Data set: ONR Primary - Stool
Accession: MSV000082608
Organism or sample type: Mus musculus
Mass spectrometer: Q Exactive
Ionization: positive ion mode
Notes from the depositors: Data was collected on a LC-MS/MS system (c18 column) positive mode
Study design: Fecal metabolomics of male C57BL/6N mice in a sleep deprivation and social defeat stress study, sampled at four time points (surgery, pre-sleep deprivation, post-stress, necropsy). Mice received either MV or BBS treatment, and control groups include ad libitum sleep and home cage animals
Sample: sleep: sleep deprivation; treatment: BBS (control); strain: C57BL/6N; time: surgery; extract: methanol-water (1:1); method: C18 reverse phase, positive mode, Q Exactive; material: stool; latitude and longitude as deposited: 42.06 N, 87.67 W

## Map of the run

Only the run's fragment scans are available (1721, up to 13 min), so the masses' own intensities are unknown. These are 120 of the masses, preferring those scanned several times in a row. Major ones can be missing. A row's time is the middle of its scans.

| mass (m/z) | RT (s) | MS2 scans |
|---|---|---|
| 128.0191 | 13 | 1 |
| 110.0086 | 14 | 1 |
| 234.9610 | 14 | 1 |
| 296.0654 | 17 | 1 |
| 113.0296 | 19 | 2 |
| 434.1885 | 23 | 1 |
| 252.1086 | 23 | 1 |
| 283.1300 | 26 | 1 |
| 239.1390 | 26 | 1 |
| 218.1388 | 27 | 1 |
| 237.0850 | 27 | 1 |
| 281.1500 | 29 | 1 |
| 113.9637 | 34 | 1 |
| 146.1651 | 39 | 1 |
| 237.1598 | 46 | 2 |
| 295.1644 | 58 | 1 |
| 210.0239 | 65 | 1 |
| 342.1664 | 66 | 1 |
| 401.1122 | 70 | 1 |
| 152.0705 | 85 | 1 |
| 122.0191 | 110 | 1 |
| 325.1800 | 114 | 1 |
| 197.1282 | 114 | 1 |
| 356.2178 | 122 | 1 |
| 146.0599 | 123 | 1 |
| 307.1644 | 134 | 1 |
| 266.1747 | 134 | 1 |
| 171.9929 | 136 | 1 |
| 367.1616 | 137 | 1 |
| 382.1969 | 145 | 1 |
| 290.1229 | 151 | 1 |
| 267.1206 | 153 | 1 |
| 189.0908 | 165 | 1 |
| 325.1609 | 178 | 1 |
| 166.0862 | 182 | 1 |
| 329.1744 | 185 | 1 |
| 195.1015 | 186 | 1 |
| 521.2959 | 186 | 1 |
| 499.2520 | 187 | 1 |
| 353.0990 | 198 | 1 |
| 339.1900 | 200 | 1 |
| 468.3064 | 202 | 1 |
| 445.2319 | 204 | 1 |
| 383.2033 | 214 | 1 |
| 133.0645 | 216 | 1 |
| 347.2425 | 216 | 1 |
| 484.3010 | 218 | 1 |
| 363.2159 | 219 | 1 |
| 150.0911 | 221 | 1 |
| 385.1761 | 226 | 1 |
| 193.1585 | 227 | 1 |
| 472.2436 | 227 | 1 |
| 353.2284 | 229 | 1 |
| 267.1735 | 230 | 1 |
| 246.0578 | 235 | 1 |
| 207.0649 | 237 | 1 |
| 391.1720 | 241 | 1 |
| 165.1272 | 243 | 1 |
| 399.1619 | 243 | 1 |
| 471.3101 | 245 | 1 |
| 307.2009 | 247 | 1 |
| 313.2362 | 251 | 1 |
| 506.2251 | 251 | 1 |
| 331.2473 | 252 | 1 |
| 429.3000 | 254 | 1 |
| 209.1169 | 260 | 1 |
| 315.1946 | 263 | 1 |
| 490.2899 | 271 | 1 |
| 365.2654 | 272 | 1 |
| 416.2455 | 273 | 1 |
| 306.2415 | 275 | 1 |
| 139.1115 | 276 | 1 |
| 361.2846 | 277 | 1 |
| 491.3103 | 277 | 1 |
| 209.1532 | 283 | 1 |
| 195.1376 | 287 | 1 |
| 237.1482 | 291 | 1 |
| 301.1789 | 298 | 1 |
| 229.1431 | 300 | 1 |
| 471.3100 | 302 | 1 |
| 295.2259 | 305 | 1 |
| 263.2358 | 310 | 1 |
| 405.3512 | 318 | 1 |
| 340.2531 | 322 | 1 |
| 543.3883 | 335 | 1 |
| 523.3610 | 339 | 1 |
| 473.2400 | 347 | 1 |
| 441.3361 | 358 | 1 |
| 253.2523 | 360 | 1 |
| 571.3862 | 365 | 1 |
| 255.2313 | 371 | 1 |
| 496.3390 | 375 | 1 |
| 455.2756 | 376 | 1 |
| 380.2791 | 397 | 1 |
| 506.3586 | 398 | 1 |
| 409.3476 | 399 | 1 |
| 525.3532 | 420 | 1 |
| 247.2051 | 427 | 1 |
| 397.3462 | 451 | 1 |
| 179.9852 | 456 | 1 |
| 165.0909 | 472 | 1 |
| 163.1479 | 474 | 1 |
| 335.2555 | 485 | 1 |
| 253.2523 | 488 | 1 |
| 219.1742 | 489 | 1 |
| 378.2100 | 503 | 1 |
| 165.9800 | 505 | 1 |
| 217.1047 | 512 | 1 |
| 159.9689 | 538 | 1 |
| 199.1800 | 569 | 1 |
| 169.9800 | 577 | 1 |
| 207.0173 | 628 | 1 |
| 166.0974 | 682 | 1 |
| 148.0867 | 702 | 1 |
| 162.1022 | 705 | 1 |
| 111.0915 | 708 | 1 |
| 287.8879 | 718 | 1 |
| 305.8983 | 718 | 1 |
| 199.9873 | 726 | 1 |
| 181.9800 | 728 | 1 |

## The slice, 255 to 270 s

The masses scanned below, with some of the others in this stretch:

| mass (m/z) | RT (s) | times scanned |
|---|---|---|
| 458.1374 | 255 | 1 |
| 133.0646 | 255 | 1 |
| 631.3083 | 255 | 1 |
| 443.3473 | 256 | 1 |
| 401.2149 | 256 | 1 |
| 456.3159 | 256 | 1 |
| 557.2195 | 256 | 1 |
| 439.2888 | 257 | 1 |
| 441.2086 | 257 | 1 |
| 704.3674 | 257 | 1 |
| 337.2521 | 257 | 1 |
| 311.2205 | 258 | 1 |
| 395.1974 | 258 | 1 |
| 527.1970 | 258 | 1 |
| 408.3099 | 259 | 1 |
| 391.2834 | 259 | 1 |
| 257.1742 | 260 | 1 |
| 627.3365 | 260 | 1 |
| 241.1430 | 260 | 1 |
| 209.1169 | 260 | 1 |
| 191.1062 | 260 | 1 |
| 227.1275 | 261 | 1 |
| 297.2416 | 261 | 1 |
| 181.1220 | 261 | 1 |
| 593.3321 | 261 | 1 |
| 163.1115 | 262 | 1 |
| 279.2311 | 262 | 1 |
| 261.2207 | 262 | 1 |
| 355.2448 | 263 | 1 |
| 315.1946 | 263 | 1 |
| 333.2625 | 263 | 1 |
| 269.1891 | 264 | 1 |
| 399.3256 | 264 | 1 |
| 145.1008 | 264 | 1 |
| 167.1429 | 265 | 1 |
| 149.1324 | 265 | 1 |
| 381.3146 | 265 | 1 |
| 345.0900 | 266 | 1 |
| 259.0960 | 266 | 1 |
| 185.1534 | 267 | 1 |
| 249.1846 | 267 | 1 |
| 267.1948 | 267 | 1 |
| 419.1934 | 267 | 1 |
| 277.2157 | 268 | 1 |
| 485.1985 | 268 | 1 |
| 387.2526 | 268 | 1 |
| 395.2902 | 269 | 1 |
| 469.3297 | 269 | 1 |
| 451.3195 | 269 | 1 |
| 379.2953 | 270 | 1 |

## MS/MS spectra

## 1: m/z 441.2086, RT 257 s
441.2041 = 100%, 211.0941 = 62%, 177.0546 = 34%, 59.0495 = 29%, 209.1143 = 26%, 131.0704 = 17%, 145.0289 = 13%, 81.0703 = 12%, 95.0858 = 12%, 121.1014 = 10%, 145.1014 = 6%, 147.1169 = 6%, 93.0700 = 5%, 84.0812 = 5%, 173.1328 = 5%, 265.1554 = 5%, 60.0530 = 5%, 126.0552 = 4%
By mass alone: 173.1328 C13H17+, 147.1169 C11H15+, 145.1014 C11H13+, 131.0704 C6H11O3+, 126.0552 C6H8NO2+, 121.1014 C9H13+, 95.0858 C7H11+, 93.0700 C7H9+, 84.0812 C5H10N+, 81.0703 C6H9+, 59.0495 C3H7O+. Formula candidates: C20H34NaO9+ 0.23. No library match.

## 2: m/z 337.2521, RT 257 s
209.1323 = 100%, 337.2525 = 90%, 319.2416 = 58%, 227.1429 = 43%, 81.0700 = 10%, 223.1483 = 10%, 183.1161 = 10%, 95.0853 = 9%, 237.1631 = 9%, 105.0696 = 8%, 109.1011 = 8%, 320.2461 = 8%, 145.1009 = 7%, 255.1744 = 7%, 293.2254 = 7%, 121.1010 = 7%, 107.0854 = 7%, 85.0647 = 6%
Ion formula probably C24H33O+. Estimated probability 0.84.
Annotated peaks: 337.2525: C24H33O+ (precursor) | 319.2416: C24H31+ | 293.2254: C22H29+ | 255.1744: C18H23O+ | 237.1631: C18H21+ | 227.1429: C16H19O+ | 223.1483: C17H19+ | 209.1323: C16H17+ | 183.1161: C14H15+ | 145.1009: C11H13+ | 121.1010: C9H13+ | 109.1011: C8H13+ | 107.0854: C8H11+ | 105.0696: C8H9+ | 95.0853: C7H11+ | 85.0647: C5H9O+ | 81.0700: C6H9+

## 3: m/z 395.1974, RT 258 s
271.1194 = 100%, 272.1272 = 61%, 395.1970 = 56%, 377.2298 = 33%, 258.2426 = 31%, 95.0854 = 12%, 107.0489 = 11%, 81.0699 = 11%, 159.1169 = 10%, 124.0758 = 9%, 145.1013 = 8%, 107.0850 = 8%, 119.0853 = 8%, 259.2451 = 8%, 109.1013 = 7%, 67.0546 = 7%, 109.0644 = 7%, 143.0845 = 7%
Ion formula probably C23H27N2O4+. A better scan would help confirm this. Estimated probability 0.74.
Annotated peaks: 395.1970: C23H27N2O4+ (precursor) | 272.1272: C16H18NO3+ | 271.1194: C16H17NO3+• | 159.1169: C12H15+ | 145.1013: C11H13+ | 143.0845: C11H11+ | 124.0758: C7H10NO+ | 119.0853: C9H11+ | 109.1013: C8H13+ | 109.0644: C7H9O+ | 107.0850: C8H11+ | 107.0489: C7H7O+ | 95.0854: C7H11+ | 81.0699: C6H9+ | 67.0546: C5H7+

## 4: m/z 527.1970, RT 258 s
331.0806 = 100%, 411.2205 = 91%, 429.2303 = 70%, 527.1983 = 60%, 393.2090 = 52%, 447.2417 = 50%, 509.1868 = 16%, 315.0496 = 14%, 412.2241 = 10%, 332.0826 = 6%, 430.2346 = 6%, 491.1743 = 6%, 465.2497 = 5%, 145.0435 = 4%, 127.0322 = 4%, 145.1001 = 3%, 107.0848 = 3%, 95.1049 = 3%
Neutral losses: H2O to 509.1868, SO3 to 447.2417. Formula: undetermined. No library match.

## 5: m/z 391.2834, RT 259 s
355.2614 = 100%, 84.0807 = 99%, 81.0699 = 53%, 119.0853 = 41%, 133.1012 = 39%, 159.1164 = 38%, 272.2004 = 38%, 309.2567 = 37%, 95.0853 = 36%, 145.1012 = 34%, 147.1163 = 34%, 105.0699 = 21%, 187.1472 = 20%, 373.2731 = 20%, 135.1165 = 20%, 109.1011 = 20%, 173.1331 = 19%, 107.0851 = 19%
Neutral losses: H2O to 373.2731, 2 H2O to 355.2614. By mass alone: 159.1164 C12H15+, 147.1163 C11H15+, 145.1012 C11H13+, 135.1165 C10H15+, 133.1012 C10H13+, 119.0853 C9H11+, 109.1011 C8H13+, 107.0851 C8H11+, 105.0699 C8H9+, 95.0853 C7H11+, 84.0807 C5H10N+, 81.0699 C6H9+. Formula: undetermined. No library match.

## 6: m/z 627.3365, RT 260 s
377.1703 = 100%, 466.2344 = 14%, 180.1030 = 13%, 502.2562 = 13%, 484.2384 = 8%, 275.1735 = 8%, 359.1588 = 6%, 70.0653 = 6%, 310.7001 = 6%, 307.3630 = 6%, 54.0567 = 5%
Ion formula probably C33H47N4O8+. Estimated probability 0.63.
Annotated peaks: 377.1703: C19H25N2O6+ | 359.1588: C19H23N2O5+ | 70.0653: C4H8N+

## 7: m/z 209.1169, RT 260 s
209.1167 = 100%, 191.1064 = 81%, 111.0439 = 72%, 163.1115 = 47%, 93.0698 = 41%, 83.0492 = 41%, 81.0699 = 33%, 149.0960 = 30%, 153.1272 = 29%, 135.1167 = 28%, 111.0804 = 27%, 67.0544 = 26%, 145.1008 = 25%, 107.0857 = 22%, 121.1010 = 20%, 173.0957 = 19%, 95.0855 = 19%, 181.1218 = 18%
Ion formula C12H17O3+; adduct and structure open. Estimated probability 1.00.
Annotated peaks: 209.1167: C12H17O3+ (precursor) | 191.1064: C12H15O2+ | 181.1218: C11H17O2+ | 173.0957: C12H13O+ | 163.1115: C11H15O+ | 153.1272: C10H17O+ | 149.0960: C10H13O+ | 145.1008: C11H13+ | 135.1167: C10H15+ | 121.1010: C9H13+ | 111.0804: C7H11O+ | 111.0439: C6H7O2+ | 107.0857: C8H11+ | 95.0855: C7H11+ | 93.0698: C7H9+ | 83.0492: C5H7O+ | 81.0699: C6H9+ | 67.0544: C5H7+

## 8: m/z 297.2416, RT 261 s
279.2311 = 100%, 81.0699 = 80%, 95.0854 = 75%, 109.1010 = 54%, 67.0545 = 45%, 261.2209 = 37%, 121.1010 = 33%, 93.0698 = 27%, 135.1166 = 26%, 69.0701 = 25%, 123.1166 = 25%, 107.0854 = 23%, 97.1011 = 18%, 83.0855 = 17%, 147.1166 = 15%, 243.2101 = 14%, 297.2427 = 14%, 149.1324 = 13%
Ion formula C18H33O3+; adduct and structure open. Estimated probability 1.00.
Annotated peaks: 297.2427: C18H33O3+ (precursor) | 279.2311: C18H31O2+ | 261.2209: C18H29O+ | 243.2101: C18H27+ | 149.1324: C11H17+ | 147.1166: C11H15+ | 135.1166: C10H15+ | 123.1166: C9H15+ | 121.1010: C9H13+ | 109.1010: C8H13+ | 107.0854: C8H11+ | 97.1011: C7H13+ | 95.0854: C7H11+ | 93.0698: C7H9+ | 83.0855: C6H11+ | 81.0699: C6H9+ | 69.0701: C5H9+ | 67.0545: C5H7+

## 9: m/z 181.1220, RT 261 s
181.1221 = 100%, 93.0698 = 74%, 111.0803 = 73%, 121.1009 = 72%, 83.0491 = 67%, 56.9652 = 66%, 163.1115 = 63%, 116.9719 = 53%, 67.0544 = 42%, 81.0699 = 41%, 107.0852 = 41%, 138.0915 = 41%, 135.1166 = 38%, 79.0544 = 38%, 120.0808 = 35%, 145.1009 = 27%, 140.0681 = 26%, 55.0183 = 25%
The ion is best explained as C11H17O2+.
Annotated peaks: 181.1221: C11H17O2+ (precursor) | 163.1115: C11H15O+ | 145.1009: C11H13+ | 135.1166: C10H15+ | 121.1009: C9H13+ | 111.0803: C7H11O+ | 107.0852: C8H11+ | 93.0698: C7H9+ | 83.0491: C5H7O+ | 81.0699: C6H9+ | 79.0544: C6H7+ | 67.0544: C5H7+ | 55.0183: C3H3O+

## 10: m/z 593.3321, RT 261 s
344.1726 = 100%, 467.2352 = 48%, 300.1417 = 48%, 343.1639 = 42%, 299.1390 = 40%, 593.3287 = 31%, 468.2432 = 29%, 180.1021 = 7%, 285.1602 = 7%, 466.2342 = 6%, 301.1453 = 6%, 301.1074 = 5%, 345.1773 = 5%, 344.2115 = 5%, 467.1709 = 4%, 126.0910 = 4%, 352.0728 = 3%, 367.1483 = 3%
Tentatively Urobilinogen, CCC1=C(C)C(Cc2[nH]c(Cc3[nH]c(CC4NC(=O)C(C)=C4CC)c(C)c3CCC(=O)O)c(CCC(=O)O)c2C)NC1=O (C33H44N4O6, [M+H]+). Estimated probability 0.51. Class: Tetrapyrroles and derivatives.
Ranked candidates for C33H44N4O6 [M+H]+: Urobilinogen, CCC1=C(C)C(Cc2[nH]c(Cc3[nH]c(CC4NC(=O)C(C)=C4CC)c(C)c3CCC(=O)O)c(CCC(=O)O)c2C)NC1=O: 0.51 | CCC=C(C)C(Cc1[nH]c(C=C2N=C(CC3NC(=O)C(C)=C3CC)C(C)=C2CCC(=O)O)c(CCC(=O)O)c1C)NC=O: 0.09 | other: 0.40
Annotated peaks: 593.3287: C33H45N4O6+ (precursor) | 466.2342: C26H32N3O5+ | 344.2115: C23H26N3+ | 344.1726: C19H24N2O4+• | 343.1639: C19H23N2O4+ | 300.1417: C12H20N4O5+• | 299.1390: C17H19N2O3+ | 285.1602: C17H21N2O2+ | 180.1021: C10H14NO2+

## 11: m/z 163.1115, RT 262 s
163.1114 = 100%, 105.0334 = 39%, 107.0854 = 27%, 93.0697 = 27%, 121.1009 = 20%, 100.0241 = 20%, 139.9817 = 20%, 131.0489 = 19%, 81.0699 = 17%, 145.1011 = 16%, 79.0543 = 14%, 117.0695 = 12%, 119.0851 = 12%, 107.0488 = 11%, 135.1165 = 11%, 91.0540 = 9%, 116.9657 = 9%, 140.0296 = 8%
Ion formula C11H15O+; adduct and structure open. Estimated probability 1.00.
Annotated peaks: 163.1114: C11H15O+ (precursor) | 145.1011: C11H13+ | 135.1165: C10H15+ | 121.1009: C9H13+ | 119.0851: C9H11+ | 117.0695: C9H9+ | 107.0854: C8H11+ | 107.0488: C7H7O+ | 105.0334: C7H5O+ | 93.0697: C7H9+ | 91.0540: C7H7+ | 81.0699: C6H9+ | 79.0543: C6H7+

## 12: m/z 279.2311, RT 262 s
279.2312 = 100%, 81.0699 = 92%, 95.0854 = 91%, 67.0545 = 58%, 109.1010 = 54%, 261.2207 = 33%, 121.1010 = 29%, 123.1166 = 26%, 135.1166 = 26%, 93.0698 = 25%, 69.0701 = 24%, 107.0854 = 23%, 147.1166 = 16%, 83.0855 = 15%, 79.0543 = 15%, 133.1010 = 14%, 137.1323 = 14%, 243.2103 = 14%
Ion formula C18H31O2+; adduct and structure open. Estimated probability 1.00. Class: Fatty Acyls.
Annotated peaks: 279.2312: C18H31O2+ (precursor) | 261.2207: C18H29O+ | 243.2103: C18H27+ | 147.1166: C11H15+ | 137.1323: C10H17+ | 135.1166: C10H15+ | 133.1010: C10H13+ | 123.1166: C9H15+ | 121.1010: C9H13+ | 109.1010: C8H13+ | 107.0854: C8H11+ | 95.0854: C7H11+ | 93.0698: C7H9+ | 83.0855: C6H11+ | 81.0699: C6H9+ | 79.0543: C6H7+ | 69.0701: C5H9+ | 67.0545: C5H7+

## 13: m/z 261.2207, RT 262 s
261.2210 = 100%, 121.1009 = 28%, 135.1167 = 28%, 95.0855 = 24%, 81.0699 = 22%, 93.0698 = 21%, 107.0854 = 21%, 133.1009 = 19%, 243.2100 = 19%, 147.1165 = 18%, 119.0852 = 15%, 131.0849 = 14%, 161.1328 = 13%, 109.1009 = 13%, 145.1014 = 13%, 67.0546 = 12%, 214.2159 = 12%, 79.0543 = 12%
Ion formula C18H29O+; adduct and structure open. Estimated probability 1.00. Class: Fatty Acyls.
Annotated peaks: 261.2210: C18H29O+ (precursor) | 243.2100: C18H27+ | 161.1328: C12H17+ | 147.1165: C11H15+ | 145.1014: C11H13+ | 135.1167: C10H15+ | 133.1009: C10H13+ | 131.0849: C10H11+ | 121.1009: C9H13+ | 119.0852: C9H11+ | 109.1009: C8H13+ | 107.0854: C8H11+ | 95.0855: C7H11+ | 93.0698: C7H9+ | 81.0699: C6H9+ | 79.0543: C6H7+ | 67.0546: C5H7+

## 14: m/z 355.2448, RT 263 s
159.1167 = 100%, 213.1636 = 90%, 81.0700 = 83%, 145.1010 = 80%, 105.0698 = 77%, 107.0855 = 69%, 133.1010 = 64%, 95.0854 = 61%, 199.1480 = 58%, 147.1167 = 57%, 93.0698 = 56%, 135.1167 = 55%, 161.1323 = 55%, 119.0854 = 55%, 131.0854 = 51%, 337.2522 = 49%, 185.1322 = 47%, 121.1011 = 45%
By mass alone: 161.1323 C12H17+, 159.1167 C12H15+, 147.1167 C11H15+, 145.1010 C11H13+, 135.1167 C10H15+, 133.1010 C10H13+, 131.0854 C10H11+, 121.1011 C9H13+, 119.0854 C9H11+, 107.0855 C8H11+, 105.0698 C8H9+, 95.0854 C7H11+, 93.0698 C7H9+, 81.0700 C6H9+. Formula candidates: C24H35S+ 0.10. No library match.

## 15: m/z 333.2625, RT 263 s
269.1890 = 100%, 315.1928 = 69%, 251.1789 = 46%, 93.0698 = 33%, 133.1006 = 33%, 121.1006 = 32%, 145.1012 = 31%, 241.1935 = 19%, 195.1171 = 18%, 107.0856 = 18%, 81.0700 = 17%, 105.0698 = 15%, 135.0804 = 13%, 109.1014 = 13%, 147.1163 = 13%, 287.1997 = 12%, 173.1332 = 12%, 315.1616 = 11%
Ion formula probably C18H37O5+. Another ion of the same compound would help confirm this.

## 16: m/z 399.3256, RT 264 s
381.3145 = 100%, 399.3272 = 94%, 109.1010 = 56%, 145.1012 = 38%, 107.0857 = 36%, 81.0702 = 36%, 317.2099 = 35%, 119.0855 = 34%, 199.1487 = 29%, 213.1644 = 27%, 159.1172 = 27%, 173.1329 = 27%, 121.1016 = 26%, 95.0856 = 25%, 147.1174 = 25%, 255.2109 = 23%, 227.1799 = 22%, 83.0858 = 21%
Ion formula C27H43O2+; adduct and structure open. Estimated probability 1.00. Class: Steroids and steroid derivatives.
Annotated peaks: 399.3272: C27H43O2+ (precursor) | 381.3145: C27H41O+ | 255.2109: C19H27+ | 227.1799: C17H23+ | 213.1644: C16H21+ | 199.1487: C15H19+ | 173.1329: C13H17+ | 159.1172: C12H15+ | 147.1174: C11H15+ | 145.1012: C11H13+ | 121.1016: C9H13+ | 119.0855: C9H11+ | 109.1010: C8H13+ | 107.0857: C8H11+ | 95.0856: C7H11+ | 83.0858: C6H11+ | 81.0702: C6H9+

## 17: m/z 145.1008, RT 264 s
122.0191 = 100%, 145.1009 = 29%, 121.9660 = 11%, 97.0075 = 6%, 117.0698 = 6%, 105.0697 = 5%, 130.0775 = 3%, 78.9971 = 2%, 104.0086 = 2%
Ion formula C11H13+; adduct and structure open. A better scan would help confirm this. Some main peaks are unassigned, so the spectrum may be mixed.

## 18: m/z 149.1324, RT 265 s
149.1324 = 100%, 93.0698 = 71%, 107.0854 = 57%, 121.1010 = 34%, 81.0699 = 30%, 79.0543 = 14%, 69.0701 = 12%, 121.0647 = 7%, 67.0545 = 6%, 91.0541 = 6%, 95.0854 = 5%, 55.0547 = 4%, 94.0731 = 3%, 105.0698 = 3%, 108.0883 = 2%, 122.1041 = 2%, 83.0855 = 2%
Ion formula C11H17+; adduct and structure open. Estimated probability 1.00.
Annotated peaks: 149.1324: C11H17+ (precursor) | 121.1010: C9H13+ | 107.0854: C8H11+ | 95.0854: C7H11+ | 93.0698: C7H9+ | 91.0541: C7H7+ | 81.0699: C6H9+ | 79.0543: C6H7+ | 69.0701: C5H9+ | 67.0545: C5H7+ | 55.0547: C4H7+

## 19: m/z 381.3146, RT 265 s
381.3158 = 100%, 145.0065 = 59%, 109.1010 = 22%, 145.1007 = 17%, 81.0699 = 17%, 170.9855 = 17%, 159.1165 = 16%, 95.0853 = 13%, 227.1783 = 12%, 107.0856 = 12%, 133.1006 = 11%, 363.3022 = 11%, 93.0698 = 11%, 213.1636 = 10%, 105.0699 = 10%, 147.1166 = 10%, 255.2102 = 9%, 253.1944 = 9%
Ion formula C27H41O+; adduct and structure open. Estimated probability 1.00. Class: Steroids and steroid derivatives.
Ranked candidates: Secalciferol, C=C1CCC(O)CC1=CC=C1CCCC2(C)C1CCC2C(C)CCC(O)C(C)(C)O as [M+H-2H2O]+: 0.11 | CC(CCC(O)C(C)(C)O)C1CCC2C3=CC=C4CC(O)CCC4(C)C3CCC21C as [M+H-2H2O]+: 0.08 | 24-keto-25dehydrocholesterol, C=C(C)C(=O)CCC(C)C1CCC2C3CC=C4CC(O)CCC4(C)C3CCC12C as [M+H-H2O]+: 0.07 | C=C(C)CC=CC(C)C1CCC2C3=CC=C4CC(O)CCC4(C)C3CCC21C as [M+H]+: 0.06 | other: 0.68
Annotated peaks: 381.3158: C27H41O+ (precursor) | 255.2102: C19H27+ | 253.1944: C19H25+ | 227.1783: C17H23+ | 213.1636: C16H21+ | 159.1165: C12H15+ | 147.1166: C11H15+ | 145.1007: C11H13+ | 133.1006: C10H13+ | 109.1010: C8H13+ | 107.0856: C8H11+ | 105.0699: C8H9+ | 95.0853: C7H11+ | 93.0698: C7H9+ | 81.0699: C6H9+

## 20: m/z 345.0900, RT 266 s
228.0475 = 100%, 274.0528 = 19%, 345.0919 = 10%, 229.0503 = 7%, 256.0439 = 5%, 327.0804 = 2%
C17H17N2O4S+; most likely C17H16N2O4S as [M+H]+. No structure assigned. A better scan would help confirm this. Estimated probability 0.75.
Annotated peaks: 345.0919: C17H17N2O4S+ (precursor) | 274.0528: C14H12NO3S+ | 228.0475: C13H10NOS+

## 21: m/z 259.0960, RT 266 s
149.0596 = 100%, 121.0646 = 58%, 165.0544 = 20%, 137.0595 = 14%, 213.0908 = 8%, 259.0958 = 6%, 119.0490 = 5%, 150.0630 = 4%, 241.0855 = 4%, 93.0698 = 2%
[M+H]+ of C15H14O4: O-Desmethylangolensin, CC(C(=O)c1ccc(O)cc1O)c1ccc(O)cc1. Estimated probability 0.97. Class: Stilbenes.
Ranked candidates for C15H14O4 [M+H]+: O-Desmethylangolensin, CC(C(=O)c1ccc(O)cc1O)c1ccc(O)cc1: 0.97 | other: 0.03
Annotated peaks: 259.0958: C15H15O4+ (precursor) | 213.0908: C14H13O2+ | 165.0544: C9H9O3+ (piece *C(C)C(=O)c1ccc(O)cc1O) | 149.0596: C9H9O2+ (piece *C(=O)C(C)c1ccc(O)cc1) | 137.0595: C8H9O2+ | 121.0646: C8H9O+ (piece *C(C)c1ccc(O)cc1) | 119.0490: C8H7O+

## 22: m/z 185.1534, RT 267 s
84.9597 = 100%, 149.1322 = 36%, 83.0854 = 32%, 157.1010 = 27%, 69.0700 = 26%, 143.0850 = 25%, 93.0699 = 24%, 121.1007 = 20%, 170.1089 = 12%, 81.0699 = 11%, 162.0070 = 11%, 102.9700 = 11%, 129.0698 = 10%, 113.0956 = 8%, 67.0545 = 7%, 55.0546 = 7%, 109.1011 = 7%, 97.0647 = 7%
C11H21O2+; most likely C11H20O2 as [M+H]+. No structure assigned.

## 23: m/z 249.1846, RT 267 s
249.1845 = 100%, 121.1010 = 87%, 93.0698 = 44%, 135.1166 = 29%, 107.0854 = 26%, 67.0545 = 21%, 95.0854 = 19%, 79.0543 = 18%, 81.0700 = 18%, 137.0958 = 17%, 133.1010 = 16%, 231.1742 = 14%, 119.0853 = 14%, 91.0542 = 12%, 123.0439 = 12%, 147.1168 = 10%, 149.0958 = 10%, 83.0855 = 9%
Ion formula C16H25O2+; adduct and structure open. Estimated probability 1.00.
Annotated peaks: 249.1845: C16H25O2+ (precursor) | 231.1742: C16H23O+ | 149.0958: C10H13O+ | 147.1168: C11H15+ | 137.0958: C9H13O+ | 135.1166: C10H15+ | 133.1010: C10H13+ | 123.0439: C7H7O2+ | 121.1010: C9H13+ | 119.0853: C9H11+ | 107.0854: C8H11+ | 95.0854: C7H11+ | 93.0698: C7H9+ | 91.0542: C7H7+ | 83.0855: C6H11+ | 81.0700: C6H9+ | 79.0543: C6H7+ | 67.0545: C5H7+

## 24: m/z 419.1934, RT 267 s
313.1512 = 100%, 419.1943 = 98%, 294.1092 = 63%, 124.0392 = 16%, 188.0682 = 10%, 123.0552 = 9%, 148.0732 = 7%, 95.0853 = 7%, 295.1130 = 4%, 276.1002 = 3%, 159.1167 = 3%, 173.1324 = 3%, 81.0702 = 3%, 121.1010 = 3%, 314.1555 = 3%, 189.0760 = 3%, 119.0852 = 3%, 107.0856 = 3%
By mass alone: 124.0392 C6H6NO2+, 123.0552 C6H7N2O+, 95.0853 C7H11+. Formula: undetermined. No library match.

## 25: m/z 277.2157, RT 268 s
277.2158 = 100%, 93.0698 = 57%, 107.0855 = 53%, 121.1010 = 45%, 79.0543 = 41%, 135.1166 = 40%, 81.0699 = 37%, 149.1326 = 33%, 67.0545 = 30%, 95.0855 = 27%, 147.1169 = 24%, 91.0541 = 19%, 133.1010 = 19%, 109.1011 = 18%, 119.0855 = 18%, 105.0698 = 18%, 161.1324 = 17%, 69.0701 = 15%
Ion formula C18H29O2+; adduct and structure open. Estimated probability 1.00.
Annotated peaks: 277.2158: C18H29O2+ (precursor) | 161.1324: C12H17+ | 149.1326: C11H17+ | 147.1169: C11H15+ | 135.1166: C10H15+ | 133.1010: C10H13+ | 121.1010: C9H13+ | 119.0855: C9H11+ | 109.1011: C8H13+ | 107.0855: C8H11+ | 105.0698: C8H9+ | 95.0855: C7H11+ | 93.0698: C7H9+ | 91.0541: C7H7+ | 81.0699: C6H9+ | 79.0543: C6H7+ | 69.0701: C5H9+ | 67.0545: C5H7+

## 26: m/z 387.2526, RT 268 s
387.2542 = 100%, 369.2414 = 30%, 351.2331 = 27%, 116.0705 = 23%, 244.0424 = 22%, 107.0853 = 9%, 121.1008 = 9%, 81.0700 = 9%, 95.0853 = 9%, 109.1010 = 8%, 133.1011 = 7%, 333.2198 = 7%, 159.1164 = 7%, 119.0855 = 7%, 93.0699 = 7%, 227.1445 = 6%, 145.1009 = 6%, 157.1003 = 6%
Ion formula C24H35O4+; adduct and structure open. Estimated probability 1.00.
Annotated peaks: 387.2542: C24H35O4+ (precursor) | 369.2414: C24H33O3+ | 333.2198: C24H29O+ | 159.1164: C12H15+ | 157.1003: C12H13+ | 145.1009: C11H13+ | 133.1011: C10H13+ | 121.1008: C9H13+ | 119.0855: C9H11+ | 109.1010: C8H13+ | 107.0853: C8H11+ | 95.0853: C7H11+ | 93.0699: C7H9+ | 81.0700: C6H9+

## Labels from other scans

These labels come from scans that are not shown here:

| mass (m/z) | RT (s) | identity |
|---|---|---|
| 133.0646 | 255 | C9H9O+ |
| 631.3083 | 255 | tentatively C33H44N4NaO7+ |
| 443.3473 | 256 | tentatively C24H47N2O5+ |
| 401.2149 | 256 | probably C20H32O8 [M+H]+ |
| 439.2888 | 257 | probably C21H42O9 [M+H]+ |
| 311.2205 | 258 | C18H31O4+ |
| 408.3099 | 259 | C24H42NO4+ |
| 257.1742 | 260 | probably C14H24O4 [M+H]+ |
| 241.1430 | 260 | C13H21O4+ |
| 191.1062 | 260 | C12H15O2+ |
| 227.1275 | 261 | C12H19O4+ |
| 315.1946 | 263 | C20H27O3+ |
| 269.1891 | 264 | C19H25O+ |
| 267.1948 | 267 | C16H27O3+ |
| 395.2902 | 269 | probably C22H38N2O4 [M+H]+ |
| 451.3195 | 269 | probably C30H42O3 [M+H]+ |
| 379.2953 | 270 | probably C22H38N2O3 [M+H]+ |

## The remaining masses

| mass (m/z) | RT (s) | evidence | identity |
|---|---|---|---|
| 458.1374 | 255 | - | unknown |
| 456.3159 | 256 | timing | probably [M+NH4]+ of the molecule that gives 439.2888 (C21H42O9) |
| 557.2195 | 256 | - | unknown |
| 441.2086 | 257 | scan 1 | unknown |
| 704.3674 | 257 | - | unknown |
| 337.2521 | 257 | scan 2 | tentatively C24H33O+ |
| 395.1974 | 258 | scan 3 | tentatively C23H27N2O4+ |
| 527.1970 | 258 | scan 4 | unknown |
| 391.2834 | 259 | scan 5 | unknown |
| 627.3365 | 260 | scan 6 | tentatively C33H47N4O8+ |
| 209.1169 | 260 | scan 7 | C12H17O3+ |
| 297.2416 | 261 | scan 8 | C18H33O3+ |
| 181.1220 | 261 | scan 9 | C11H17O2+ |
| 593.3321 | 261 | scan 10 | tentatively Urobilinogen, C33H44N4O6 [M+H]+ |
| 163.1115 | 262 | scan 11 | C11H15O+ |
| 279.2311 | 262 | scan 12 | C18H31O2+ |
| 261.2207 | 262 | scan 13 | C18H29O+ |
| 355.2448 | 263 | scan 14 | unknown |
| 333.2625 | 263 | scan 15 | tentatively C18H37O5+ |
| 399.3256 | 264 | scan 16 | C27H43O2+ |
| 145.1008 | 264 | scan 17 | probably C11H13+ (the spectrum may be mixed) |
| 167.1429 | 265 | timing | probably [M+H-H2O]+ of the molecule that gives 185.1534 (C11H20O2) |
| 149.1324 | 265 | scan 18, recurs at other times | C11H17+ (perhaps background, or a peak's tail) |
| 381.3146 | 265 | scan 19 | C27H41O+ |
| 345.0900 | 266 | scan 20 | probably C17H16N2O4S [M+H]+ |
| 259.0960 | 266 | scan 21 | O-Desmethylangolensin, C15H14O4 [M+H]+ |
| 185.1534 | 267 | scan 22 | probably C11H20O2 [M+H]+ |
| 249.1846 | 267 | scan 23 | C16H25O2+ |
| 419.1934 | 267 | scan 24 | unknown |
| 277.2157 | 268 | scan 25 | C18H29O2+ |
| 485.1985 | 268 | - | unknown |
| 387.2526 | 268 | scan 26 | C24H35O4+ |
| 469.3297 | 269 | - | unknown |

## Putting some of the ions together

- At 257 s, 2 masses probably come from one molecule, C21H42O9: 439.2888 [M+H]+ and 456.3159 [M+NH4]+.
- At 267 s, 2 masses probably come from one molecule, C11H20O2: 185.1534 [M+H]+ and 167.1429 [M+H-H2O]+.